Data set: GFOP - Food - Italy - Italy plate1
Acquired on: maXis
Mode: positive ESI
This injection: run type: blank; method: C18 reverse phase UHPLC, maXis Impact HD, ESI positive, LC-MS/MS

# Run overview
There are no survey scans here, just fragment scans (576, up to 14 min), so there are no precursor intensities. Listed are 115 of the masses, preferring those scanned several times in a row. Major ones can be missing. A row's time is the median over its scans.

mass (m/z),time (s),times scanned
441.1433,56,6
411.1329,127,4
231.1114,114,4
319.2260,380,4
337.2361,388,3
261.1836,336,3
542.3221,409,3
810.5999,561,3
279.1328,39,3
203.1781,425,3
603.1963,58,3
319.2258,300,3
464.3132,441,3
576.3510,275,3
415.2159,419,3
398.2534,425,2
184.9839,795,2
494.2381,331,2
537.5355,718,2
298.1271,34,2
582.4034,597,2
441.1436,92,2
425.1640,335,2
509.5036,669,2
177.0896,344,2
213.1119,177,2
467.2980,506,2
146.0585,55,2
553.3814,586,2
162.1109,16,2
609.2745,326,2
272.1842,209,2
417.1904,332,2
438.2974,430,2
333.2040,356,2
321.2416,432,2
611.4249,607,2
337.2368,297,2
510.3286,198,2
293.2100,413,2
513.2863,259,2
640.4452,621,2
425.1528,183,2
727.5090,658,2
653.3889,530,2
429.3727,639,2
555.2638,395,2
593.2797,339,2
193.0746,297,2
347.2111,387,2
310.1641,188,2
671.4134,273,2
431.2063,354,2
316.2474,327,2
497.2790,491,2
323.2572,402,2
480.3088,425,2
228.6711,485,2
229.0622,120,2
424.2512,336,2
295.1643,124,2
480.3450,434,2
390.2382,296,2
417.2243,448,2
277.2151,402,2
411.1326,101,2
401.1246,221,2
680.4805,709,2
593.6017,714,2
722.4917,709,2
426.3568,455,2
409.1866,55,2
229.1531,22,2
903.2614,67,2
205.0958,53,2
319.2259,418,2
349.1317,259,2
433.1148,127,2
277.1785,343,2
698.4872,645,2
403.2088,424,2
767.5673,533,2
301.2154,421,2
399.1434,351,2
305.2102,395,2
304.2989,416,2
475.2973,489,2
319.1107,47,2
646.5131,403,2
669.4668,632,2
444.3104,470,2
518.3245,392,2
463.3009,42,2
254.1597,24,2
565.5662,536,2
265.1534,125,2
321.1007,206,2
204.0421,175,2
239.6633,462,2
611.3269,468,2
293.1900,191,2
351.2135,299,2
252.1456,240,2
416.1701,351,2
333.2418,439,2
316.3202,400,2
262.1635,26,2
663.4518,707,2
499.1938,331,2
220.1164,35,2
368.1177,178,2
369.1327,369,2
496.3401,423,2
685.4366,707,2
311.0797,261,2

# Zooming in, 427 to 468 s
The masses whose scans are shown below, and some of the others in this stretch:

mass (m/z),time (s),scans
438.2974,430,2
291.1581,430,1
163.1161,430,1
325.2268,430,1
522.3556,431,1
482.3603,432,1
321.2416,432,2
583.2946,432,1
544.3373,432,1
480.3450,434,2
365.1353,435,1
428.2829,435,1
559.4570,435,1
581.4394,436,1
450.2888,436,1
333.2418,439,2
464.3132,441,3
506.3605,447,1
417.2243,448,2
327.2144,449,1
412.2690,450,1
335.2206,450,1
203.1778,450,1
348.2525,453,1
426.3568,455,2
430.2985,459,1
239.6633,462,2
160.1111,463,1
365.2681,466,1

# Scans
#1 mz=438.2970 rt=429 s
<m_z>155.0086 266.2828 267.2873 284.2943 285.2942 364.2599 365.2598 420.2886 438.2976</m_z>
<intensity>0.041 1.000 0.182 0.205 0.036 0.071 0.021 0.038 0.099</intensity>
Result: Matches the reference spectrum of LPE O-16:1: C21H44NO6P, ion [M+H]+.
Annotated peaks: 155.0086 C3H8O5P+; 266.2828 C18H36N+; 284.2943 C18H38NO+; 364.2599 C18H39NO4P+ (loss of C3H6O2); 438.2976 C21H45NO6P+ (precursor)

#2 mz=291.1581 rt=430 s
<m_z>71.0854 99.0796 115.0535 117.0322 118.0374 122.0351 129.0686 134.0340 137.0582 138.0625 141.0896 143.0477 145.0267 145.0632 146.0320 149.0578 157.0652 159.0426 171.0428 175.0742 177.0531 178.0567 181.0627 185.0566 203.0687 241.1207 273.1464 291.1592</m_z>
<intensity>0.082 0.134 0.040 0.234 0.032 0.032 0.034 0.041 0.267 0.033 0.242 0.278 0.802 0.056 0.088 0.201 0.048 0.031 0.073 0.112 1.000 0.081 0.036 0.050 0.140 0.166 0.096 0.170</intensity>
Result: [M+H]+ of C17H22O4, probably 1-Dehydro-[6]-gingerdione, CCCCCC(O)=CC(=O)C=Cc1ccc(O)c(OC)c1. Confidence 0.74.
Annotated peaks: 71.0854 C5H11+ from *CCCCC; 99.0796 C6H11O+; 115.0535 C9H7+; 117.0322 C8H5O+; 137.0582 C8H9O2+; 141.0896 C8H13O2+ from *C(=O)C=C(O)CCCCC; 143.0477 C10H7O+; 145.0267 C9H5O2+; 145.0632 C10H9O+; 149.0578 C9H9O2+ from *C=Cc1ccc(O)c(OC)c1; 175.0742 C11H11O2+; 177.0531 C10H9O3+ feruloyl acylium; 203.0687 C12H11O3+ (loss of C5H12O); 241.1207 C16H17O2+; 273.1464 C17H21O3+ (loss of H2O); 291.1592 C17H23O4+ (precursor)
Chance of each structure for C17H22O4 [M+H]+: 1-Dehydro-[6]-gingerdione, CCCCCC(O)=CC(=O)C=Cc1ccc(O)c(OC)c1 74%; other 26%

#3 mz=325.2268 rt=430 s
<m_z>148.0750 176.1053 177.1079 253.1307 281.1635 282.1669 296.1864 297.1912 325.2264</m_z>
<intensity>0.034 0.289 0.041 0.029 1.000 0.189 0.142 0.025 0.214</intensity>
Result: Composition C21H29N2O+; not identified further. Confidence 1.00.
Annotated peaks: 176.1053 C11H14NO+; 281.1635 C18H21N2O+ (loss of C3H8); 325.2264 C21H29N2O+ (precursor)

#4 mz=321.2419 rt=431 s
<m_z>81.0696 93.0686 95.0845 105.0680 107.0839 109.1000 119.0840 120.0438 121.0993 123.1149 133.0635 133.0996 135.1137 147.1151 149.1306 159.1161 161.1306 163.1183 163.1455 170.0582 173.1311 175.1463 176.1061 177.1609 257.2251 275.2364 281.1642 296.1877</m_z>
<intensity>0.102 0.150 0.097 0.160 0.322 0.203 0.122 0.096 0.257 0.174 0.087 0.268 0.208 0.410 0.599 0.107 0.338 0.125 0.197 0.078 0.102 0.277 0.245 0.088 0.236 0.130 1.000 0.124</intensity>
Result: Composition C20H33O3+; not identified further. Confidence 1.00.
Annotated peaks: 81.0696 C6H9+; 93.0686 C7H9+; 95.0845 C7H11+; 105.0680 C8H9+; 107.0839 C8H11+; 109.1000 C8H13+; 119.0840 C9H11+; 121.0993 C9H13+; 123.1149 C9H15+; 133.0635 C9H9O+; 133.0996 C10H13+; 147.1151 C11H15+; 149.1306 C11H17+; 159.1161 C12H15+; 161.1306 C12H17+; 163.1455 C12H19+; 173.1311 C13H17+; 175.1463 C13H19+; 177.1609 C13H21+; 257.2251 C19H29+ (loss of CH2O2 + H2O); 275.2364 C19H31O+ (loss of CH2O2)

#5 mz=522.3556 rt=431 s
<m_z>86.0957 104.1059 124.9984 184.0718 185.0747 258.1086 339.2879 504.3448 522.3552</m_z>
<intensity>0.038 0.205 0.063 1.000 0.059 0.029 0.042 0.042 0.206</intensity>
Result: Fragments are those of a lysophosphatidylcholine. Mass fits LPC 18:1, C26H52NO7P, as [M+H]+. Double-bond position and branching are not determined.
Annotated peaks: 104.1059 C5H14NO+; 124.9984 C2H6O4P+; 184.0718 C5H15NO4P+; 339.2879 C21H39O3+; 504.3448 C26H51NO6P+ (loss of H2O); 522.3552 C26H53NO7P+ (precursor)

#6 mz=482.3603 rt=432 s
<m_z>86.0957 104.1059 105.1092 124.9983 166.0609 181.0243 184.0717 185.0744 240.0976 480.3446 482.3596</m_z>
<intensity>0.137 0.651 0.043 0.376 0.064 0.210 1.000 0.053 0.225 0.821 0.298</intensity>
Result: Level 3: C24H52NO6P | [M+H]+ | LPC O-16:0 or isomer. Branching and the place of the chain on the backbone are not determined.
Annotated peaks: 86.0957 C5H12N+; 104.1059 C5H14NO+; 124.9983 C2H6O4P+; 166.0609 C5H13NO3P+; 184.0717 C5H15NO4P+; 482.3596 C24H53NO6P+ (precursor)

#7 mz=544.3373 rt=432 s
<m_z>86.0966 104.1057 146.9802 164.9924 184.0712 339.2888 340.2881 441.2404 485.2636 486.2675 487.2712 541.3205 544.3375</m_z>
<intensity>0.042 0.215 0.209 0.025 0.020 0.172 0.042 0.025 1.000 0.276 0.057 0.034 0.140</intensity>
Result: Comes out with scan 5, and together they fit one molecule, C26H52NO7P, as [M+H]+ there and [M+Na]+ here. So this ion is probably C26H52NNaO7P+.
Annotated peaks: 86.0966 C5H12N+; 104.1057 C5H14NO+; 146.9802 C2H5NaO4P+; 485.2636 C23H43NaO7P+ (loss of C3H9N); 544.3375 C26H52NNaO7P+ (precursor)

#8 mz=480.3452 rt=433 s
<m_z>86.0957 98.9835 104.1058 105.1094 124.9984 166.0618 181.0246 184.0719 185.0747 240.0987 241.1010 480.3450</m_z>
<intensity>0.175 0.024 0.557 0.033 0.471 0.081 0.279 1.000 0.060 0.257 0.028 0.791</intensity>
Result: Composition C24H51NO6P+; not identified further. Confidence 1.00. Likely class: Glycerophospholipids.
Annotated peaks: 86.0957 C5H12N+; 104.1058 C5H14NO+; 124.9984 C2H6O4P+; 181.0246 C5H10O5P+; 184.0719 C5H15NO4P+; 480.3450 C24H51NO6P+ (precursor)

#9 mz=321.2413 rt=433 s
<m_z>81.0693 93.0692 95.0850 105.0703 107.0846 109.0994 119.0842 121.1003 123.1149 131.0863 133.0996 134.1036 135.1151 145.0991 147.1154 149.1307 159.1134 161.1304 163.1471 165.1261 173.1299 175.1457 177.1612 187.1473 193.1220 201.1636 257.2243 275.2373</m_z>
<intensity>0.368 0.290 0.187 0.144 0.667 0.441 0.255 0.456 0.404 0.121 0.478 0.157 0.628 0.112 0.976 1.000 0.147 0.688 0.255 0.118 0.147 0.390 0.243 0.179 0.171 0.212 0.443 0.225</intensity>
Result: Composition C20H33O3+; not identified further. Confidence 1.00.
Annotated peaks: 81.0693 C6H9+; 93.0692 C7H9+; 95.0850 C7H11+; 105.0703 C8H9+; 107.0846 C8H11+; 109.0994 C8H13+; 119.0842 C9H11+; 121.1003 C9H13+; 123.1149 C9H15+; 133.0996 C10H13+; 135.1151 C10H15+; 145.0991 C11H13+; 147.1154 C11H15+; 149.1307 C11H17+; 161.1304 C12H17+; 163.1471 C12H19+; 165.1261 C11H17O+; 173.1299 C13H17+; 175.1457 C13H19+; 177.1612 C13H21+; 187.1473 C14H19+; 193.1220 C12H17O2+; 201.1636 C15H21+; 257.2243 C19H29+ (loss of CH2O2 + H2O); 275.2373 C19H31O+ (loss of CH2O2)

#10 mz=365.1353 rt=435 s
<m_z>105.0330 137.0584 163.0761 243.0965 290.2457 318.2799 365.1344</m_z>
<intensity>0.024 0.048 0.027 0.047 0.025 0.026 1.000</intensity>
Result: Best ion formula, uncertain: C20H22NaO5+. This scan alone may not settle the call. Confidence 0.70.
Annotated peaks: 105.0330 C7H5O+; 137.0584 C8H9O2+; 243.0965 C13H16NaO3+; 365.1344 C20H22NaO5+ (precursor)
Chance of each structure for C20H22O5 [M+Na]+: COc1ccc(CC2COC(=O)C2Cc2ccc(O)cc2)cc1OC 17%; other 83%

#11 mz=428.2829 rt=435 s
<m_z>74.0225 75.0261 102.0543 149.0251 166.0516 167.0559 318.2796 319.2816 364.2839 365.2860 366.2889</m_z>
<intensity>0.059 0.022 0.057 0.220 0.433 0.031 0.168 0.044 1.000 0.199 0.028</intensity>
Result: C23H42NO4S+; most likely C23H41NO4S as [M+H]+. No structure assigned.

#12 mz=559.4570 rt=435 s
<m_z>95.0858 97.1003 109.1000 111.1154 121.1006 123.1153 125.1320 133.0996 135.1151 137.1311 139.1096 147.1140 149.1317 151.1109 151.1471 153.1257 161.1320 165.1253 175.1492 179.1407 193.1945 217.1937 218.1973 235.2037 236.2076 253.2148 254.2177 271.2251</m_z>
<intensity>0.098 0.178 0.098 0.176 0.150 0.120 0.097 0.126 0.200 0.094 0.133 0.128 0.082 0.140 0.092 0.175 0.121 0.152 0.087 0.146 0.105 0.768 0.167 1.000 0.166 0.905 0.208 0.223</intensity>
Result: Best ion formula, uncertain: C32H63O7+. Confidence 0.53.
Annotated peaks: 95.0858 C7H11+; 97.1003 C7H13+; 109.1000 C8H13+; 111.1154 C8H15+; 121.1006 C9H13+; 123.1153 C9H15+; 125.1320 C9H17+; 133.0996 C10H13+; 135.1151 C10H15+; 137.1311 C10H17+; 139.1096 C9H15O+; 147.1140 C11H15+; 149.1317 C11H17+; 151.1109 C10H15O+; 151.1471 C11H19+; 153.1257 C10H17O+; 161.1320 C12H17+; 165.1253 C11H17O+; 179.1407 C12H19O+; 193.1945 C14H25+; 217.1937 C16H25+; 235.2037 C16H27O+; 253.2148 C16H29O2+; 271.2251 C16H31O3+
Chance of each structure for C32H62O7 [M+H]+: O=C(O)CCCCCCCCC(O)CCCCCCOC(=O)CCCCCCCCC(O)CCCCCCO 7%; O=C(O)CCCCCCCCC(CCCCCCO)OC(=O)CCCCCCCCC(O)CCCCCCO 6%; other 87%

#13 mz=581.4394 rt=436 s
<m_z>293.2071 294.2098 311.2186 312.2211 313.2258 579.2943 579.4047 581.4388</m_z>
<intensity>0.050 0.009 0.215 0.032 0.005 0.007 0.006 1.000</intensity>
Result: C32H62NaO7+; most likely C32H62O7 as [M+Na]+. No structure assigned. Confidence 0.94.

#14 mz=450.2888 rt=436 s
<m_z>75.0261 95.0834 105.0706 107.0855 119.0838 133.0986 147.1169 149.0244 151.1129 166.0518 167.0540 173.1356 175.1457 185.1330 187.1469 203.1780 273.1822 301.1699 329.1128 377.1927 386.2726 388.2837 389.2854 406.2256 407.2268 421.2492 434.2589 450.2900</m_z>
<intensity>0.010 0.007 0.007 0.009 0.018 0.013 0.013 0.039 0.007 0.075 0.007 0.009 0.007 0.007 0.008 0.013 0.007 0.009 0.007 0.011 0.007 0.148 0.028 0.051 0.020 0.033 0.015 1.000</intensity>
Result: Best ion formula, uncertain: C31H36N3+. Confidence 0.46.
Annotated peaks: 95.0834 C7H11+; 105.0706 C8H9+; 107.0855 C8H11+; 119.0838 C9H11+; 133.0986 C10H13+; 147.1169 C11H15+; 175.1457 C13H19+; 187.1469 C14H19+; 203.1780 C15H23+; 301.1699 C21H21N2+; 406.2256 C28H28N3+ (loss of C3H8); 434.2589 C30H32N3+ (loss of CH4); 450.2900 C31H36N3+ (precursor)

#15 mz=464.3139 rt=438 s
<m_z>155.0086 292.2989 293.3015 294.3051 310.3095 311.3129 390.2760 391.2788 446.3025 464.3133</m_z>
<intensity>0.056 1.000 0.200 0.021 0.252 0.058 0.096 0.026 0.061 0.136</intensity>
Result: C23H47NO6P+; most likely C23H46NO6P as [M+H]+. No structure assigned. Confidence 0.99. Likely class: Glycerophospholipids.
Annotated peaks: 155.0086 C3H8O5P+; 292.2989 C20H38N+; 310.3095 C20H40NO+; 390.2760 C20H41NO4P+ (loss of C3H6O2); 446.3025 C23H45NO5P+ (loss of H2O); 464.3133 C23H47NO6P+ (precursor)
Chance of each structure for C23H46NO6P [M+H]+: CCCCCC=CCC=CCCCCCCCCNCCOP(=O)(O)OCC(O)CO (in silico) 14%; other 86%

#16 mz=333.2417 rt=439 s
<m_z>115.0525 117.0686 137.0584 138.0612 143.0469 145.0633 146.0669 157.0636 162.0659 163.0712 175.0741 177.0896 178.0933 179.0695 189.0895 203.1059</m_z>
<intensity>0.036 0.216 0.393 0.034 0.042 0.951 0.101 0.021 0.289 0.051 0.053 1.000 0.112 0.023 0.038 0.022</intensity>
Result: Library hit: 10-Gingerol; C21H34O4; [M+H-H2O]+; CCCCCCCCCC(O)CC(=O)CCc1ccc(O)c(OC)c1. Chain isomers are possible.
Annotated peaks: 117.0686 C9H9+; 137.0584 C8H9O2+; 145.0633 C10H9O+; 177.0896 C11H13O2+

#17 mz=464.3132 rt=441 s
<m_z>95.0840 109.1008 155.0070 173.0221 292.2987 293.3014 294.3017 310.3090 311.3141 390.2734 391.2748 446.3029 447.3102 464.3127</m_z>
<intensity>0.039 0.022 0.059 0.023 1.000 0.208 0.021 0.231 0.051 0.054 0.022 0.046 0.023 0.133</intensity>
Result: Best ion formula, uncertain: C23H47NO6P+. This scan alone may not settle the call. Confidence 0.73.
Annotated peaks: 292.2987 C20H38N+; 310.3090 C20H40NO+; 390.2734 C20H41NO4P+ (loss of C3H6O2); 446.3029 C23H45NO5P+ (loss of H2O); 464.3127 C23H47NO6P+ (precursor)

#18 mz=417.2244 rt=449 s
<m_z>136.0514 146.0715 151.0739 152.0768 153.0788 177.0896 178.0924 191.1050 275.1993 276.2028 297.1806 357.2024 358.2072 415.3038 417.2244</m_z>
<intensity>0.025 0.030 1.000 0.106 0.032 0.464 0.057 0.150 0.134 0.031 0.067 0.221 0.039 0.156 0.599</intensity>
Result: [M+Na]+ of C22H34O6; probably CCCCCC(CC(CCc1ccc(OC)c(OC)c1)OC(C)=O)OC(C)=O or a near isomer. Confidence 0.73.
Annotated peaks: 151.0739 C9H11O2+; 177.0896 C11H13O2+; 191.1050 C12H15O2+; 275.1993 C18H27O2+; 417.2244 C22H34NaO6+ (precursor)

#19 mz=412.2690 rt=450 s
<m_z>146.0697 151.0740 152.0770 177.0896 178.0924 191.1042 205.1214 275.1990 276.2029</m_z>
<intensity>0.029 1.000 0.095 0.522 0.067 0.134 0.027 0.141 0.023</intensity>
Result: Appears at about the same time as scan 18, and the two masses fit one molecule, C22H34O6, as [M+Na]+ there and [M+NH4]+ here. [M+NH4]+ of C22H34O6; probably CCCCCC(CC(CCc1ccc(OC)c(OC)c1)OC(C)=O)OC(C)=O or a near isomer. Confidence 0.76.
Annotated peaks: 151.0740 C9H11O2+; 177.0896 C11H13O2+; 191.1042 C12H15O2+; 275.1990 C18H27O2+

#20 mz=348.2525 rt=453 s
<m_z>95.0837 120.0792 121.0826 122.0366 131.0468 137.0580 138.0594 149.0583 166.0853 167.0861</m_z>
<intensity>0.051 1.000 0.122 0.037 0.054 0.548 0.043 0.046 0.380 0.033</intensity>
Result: Tentative: N-Dodecanoylphenylalanine (C21H33NO3, [M+H]+), CCCCCCCCCCCC(=O)NC(Cc1ccccc1)C(=O)O, or a close isomer. Branching and double-bond position are not determined by this spectrum.
Annotated peaks: 95.0837 C7H11+; 120.0792 C8H10N+; 131.0468 C9H7O+; 149.0583 C9H9O2+; 166.0853 C9H12NO2+

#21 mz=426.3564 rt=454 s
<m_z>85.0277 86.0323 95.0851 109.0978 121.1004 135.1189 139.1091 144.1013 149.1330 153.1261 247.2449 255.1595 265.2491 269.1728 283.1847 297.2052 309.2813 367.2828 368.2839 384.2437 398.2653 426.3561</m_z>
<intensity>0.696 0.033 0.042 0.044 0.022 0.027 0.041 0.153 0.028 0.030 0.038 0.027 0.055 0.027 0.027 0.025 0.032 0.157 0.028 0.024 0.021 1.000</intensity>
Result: Lipid CAR 18:1 (C25H47NO4, [M+H]+), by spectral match.
Annotated peaks: 85.0277 C4H5O2+; 95.0851 C7H11+; 144.1013 C7H14NO2+; 255.1595 C14H23O4+; 265.2491 C18H33O+; 269.1728 C15H25O4+; 367.2828 C22H39O4+ (loss of C3H9N); 426.3561 C25H48NO4+ (precursor)

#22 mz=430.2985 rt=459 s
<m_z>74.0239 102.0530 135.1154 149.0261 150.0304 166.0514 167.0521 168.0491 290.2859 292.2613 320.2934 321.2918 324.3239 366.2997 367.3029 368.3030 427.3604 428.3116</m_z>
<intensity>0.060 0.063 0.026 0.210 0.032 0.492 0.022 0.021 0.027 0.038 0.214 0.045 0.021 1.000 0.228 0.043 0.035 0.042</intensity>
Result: C23H44NO4S+; most likely C23H43NO4S as [M+H]+. No structure assigned. Confidence 0.97.
Annotated peaks: 74.0239 C2H4NO2+; 102.0530 C4H8NO2+; 149.0261 C5H9O3S+; 166.0514 C5H12NO3S+; 320.2934 C21H38NO+; 366.2997 C22H40NO3+ (loss of CH4OS)

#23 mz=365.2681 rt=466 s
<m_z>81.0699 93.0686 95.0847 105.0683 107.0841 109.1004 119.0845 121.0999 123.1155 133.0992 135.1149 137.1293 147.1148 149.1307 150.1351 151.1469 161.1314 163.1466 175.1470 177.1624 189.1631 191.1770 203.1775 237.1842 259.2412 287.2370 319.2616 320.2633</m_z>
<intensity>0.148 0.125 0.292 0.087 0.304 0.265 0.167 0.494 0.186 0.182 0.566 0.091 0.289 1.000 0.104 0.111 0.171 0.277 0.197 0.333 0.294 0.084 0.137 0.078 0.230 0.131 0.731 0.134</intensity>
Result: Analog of Imbricatolic Acid (C=C1CCC2C(C)(C(=O)O)CCCC2(C)C1CCC(C)CCO); mass difference +42.0106, +C2H2O. Likely C22H36O4, observed as [M+H]+. The scaffold is a hypothesis.
Annotated peaks: 81.0699 C6H9+; 93.0686 C7H9+; 95.0847 C7H11+; 105.0683 C8H9+; 107.0841 C8H11+; 109.1004 C8H13+; 119.0845 C9H11+; 121.0999 C9H13+; 123.1155 C9H15+; 133.0992 C10H13+; 135.1149 C10H15+; 147.1148 C11H15+; 149.1307 C11H17+; 151.1469 C11H19+; 161.1314 C12H17+; 163.1466 C12H19+; 175.1470 C13H19+; 177.1624 C13H21+; 189.1631 C14H21+; 191.1770 C14H23+; 203.1775 C15H23+; 237.1842 C15H25O2+; 259.2412 C19H31+; 287.2370 C20H31O+ (loss of C2H6O3); 319.2616 C21H35O2+ (loss of CH2O2)

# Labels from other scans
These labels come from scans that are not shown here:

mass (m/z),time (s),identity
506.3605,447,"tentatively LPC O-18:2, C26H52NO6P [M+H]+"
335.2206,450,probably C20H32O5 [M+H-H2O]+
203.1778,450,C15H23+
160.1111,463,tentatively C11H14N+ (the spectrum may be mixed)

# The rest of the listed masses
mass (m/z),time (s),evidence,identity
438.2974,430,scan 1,"putatively LPE O-16:1, C21H44NO6P [M+H]+"
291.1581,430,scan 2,"likely 1-Dehydro-[6]-gingerdione, C17H22O4 [M+H]+"
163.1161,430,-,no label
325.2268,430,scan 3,C21H29N2O+
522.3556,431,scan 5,"LPC 18:1, C26H52NO7P [M+H]+"
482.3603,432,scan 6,"tentatively LPC O-16:0 or an isomer, C24H52NO6P [M+H]+"
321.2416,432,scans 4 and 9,C20H33O3+
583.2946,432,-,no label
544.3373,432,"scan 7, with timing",probably [M+Na]+ of the molecule that gives 522.3556 (LPC 18:1)
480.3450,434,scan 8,C24H51NO6P+
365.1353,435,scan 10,tentatively C20H22NaO5+
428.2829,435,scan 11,probably C23H41NO4S [M+H]+
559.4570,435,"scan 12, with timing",probably [M+H]+ of the molecule that gives 581.4394 (C32H62O7)
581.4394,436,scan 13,probably C32H62O7 [M+Na]+
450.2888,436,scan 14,tentatively C31H36N3+
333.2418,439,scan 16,"putatively 10-Gingerol or an isomer, C21H34O4 [M+H-H2O]+"
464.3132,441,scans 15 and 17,probably C23H46NO6P [M+H]+
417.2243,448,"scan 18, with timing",probably [M+Na]+ of the molecule that gives 412.2690 (likely CCCCCC(CC(CCc1ccc(OC)c(OC)c1)OC(C)=O)OC(C)=O or an isomer)
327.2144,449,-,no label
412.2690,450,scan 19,"likely CCCCCC(CC(CCc1ccc(OC)c(OC)c1)OC(C)=O)OC(C)=O or an isomer, C22H34O6 [M+NH4]+"
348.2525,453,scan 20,"tentatively N-Dodecanoylphenylalanine or an isomer, C21H33NO3 [M+H]+"
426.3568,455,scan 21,"putatively CAR 18:1, C25H47NO4 [M+H]+"
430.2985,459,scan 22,probably C23H43NO4S [M+H]+
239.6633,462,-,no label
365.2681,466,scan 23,probably C22H36O4 [M+H]+

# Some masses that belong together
- At 431 s, 2 masses probably come from one molecule, LPC 18:1 (C26H52NO7P): 522.3556 [M+H]+ and 544.3373 [M+Na]+.
- At 436 s, 2 masses probably come from one molecule, C32H62O7: 581.4394 [M+Na]+ and 559.4570 [M+H]+.
- At 450 s, 2 masses probably come from one molecule, likely CCCCCC(CC(CCc1ccc(OC)c(OC)c1)OC(C)=O)OC(C)=O or an isomer (C22H34O6): 412.2690 [M+NH4]+ and 417.2243 [M+Na]+.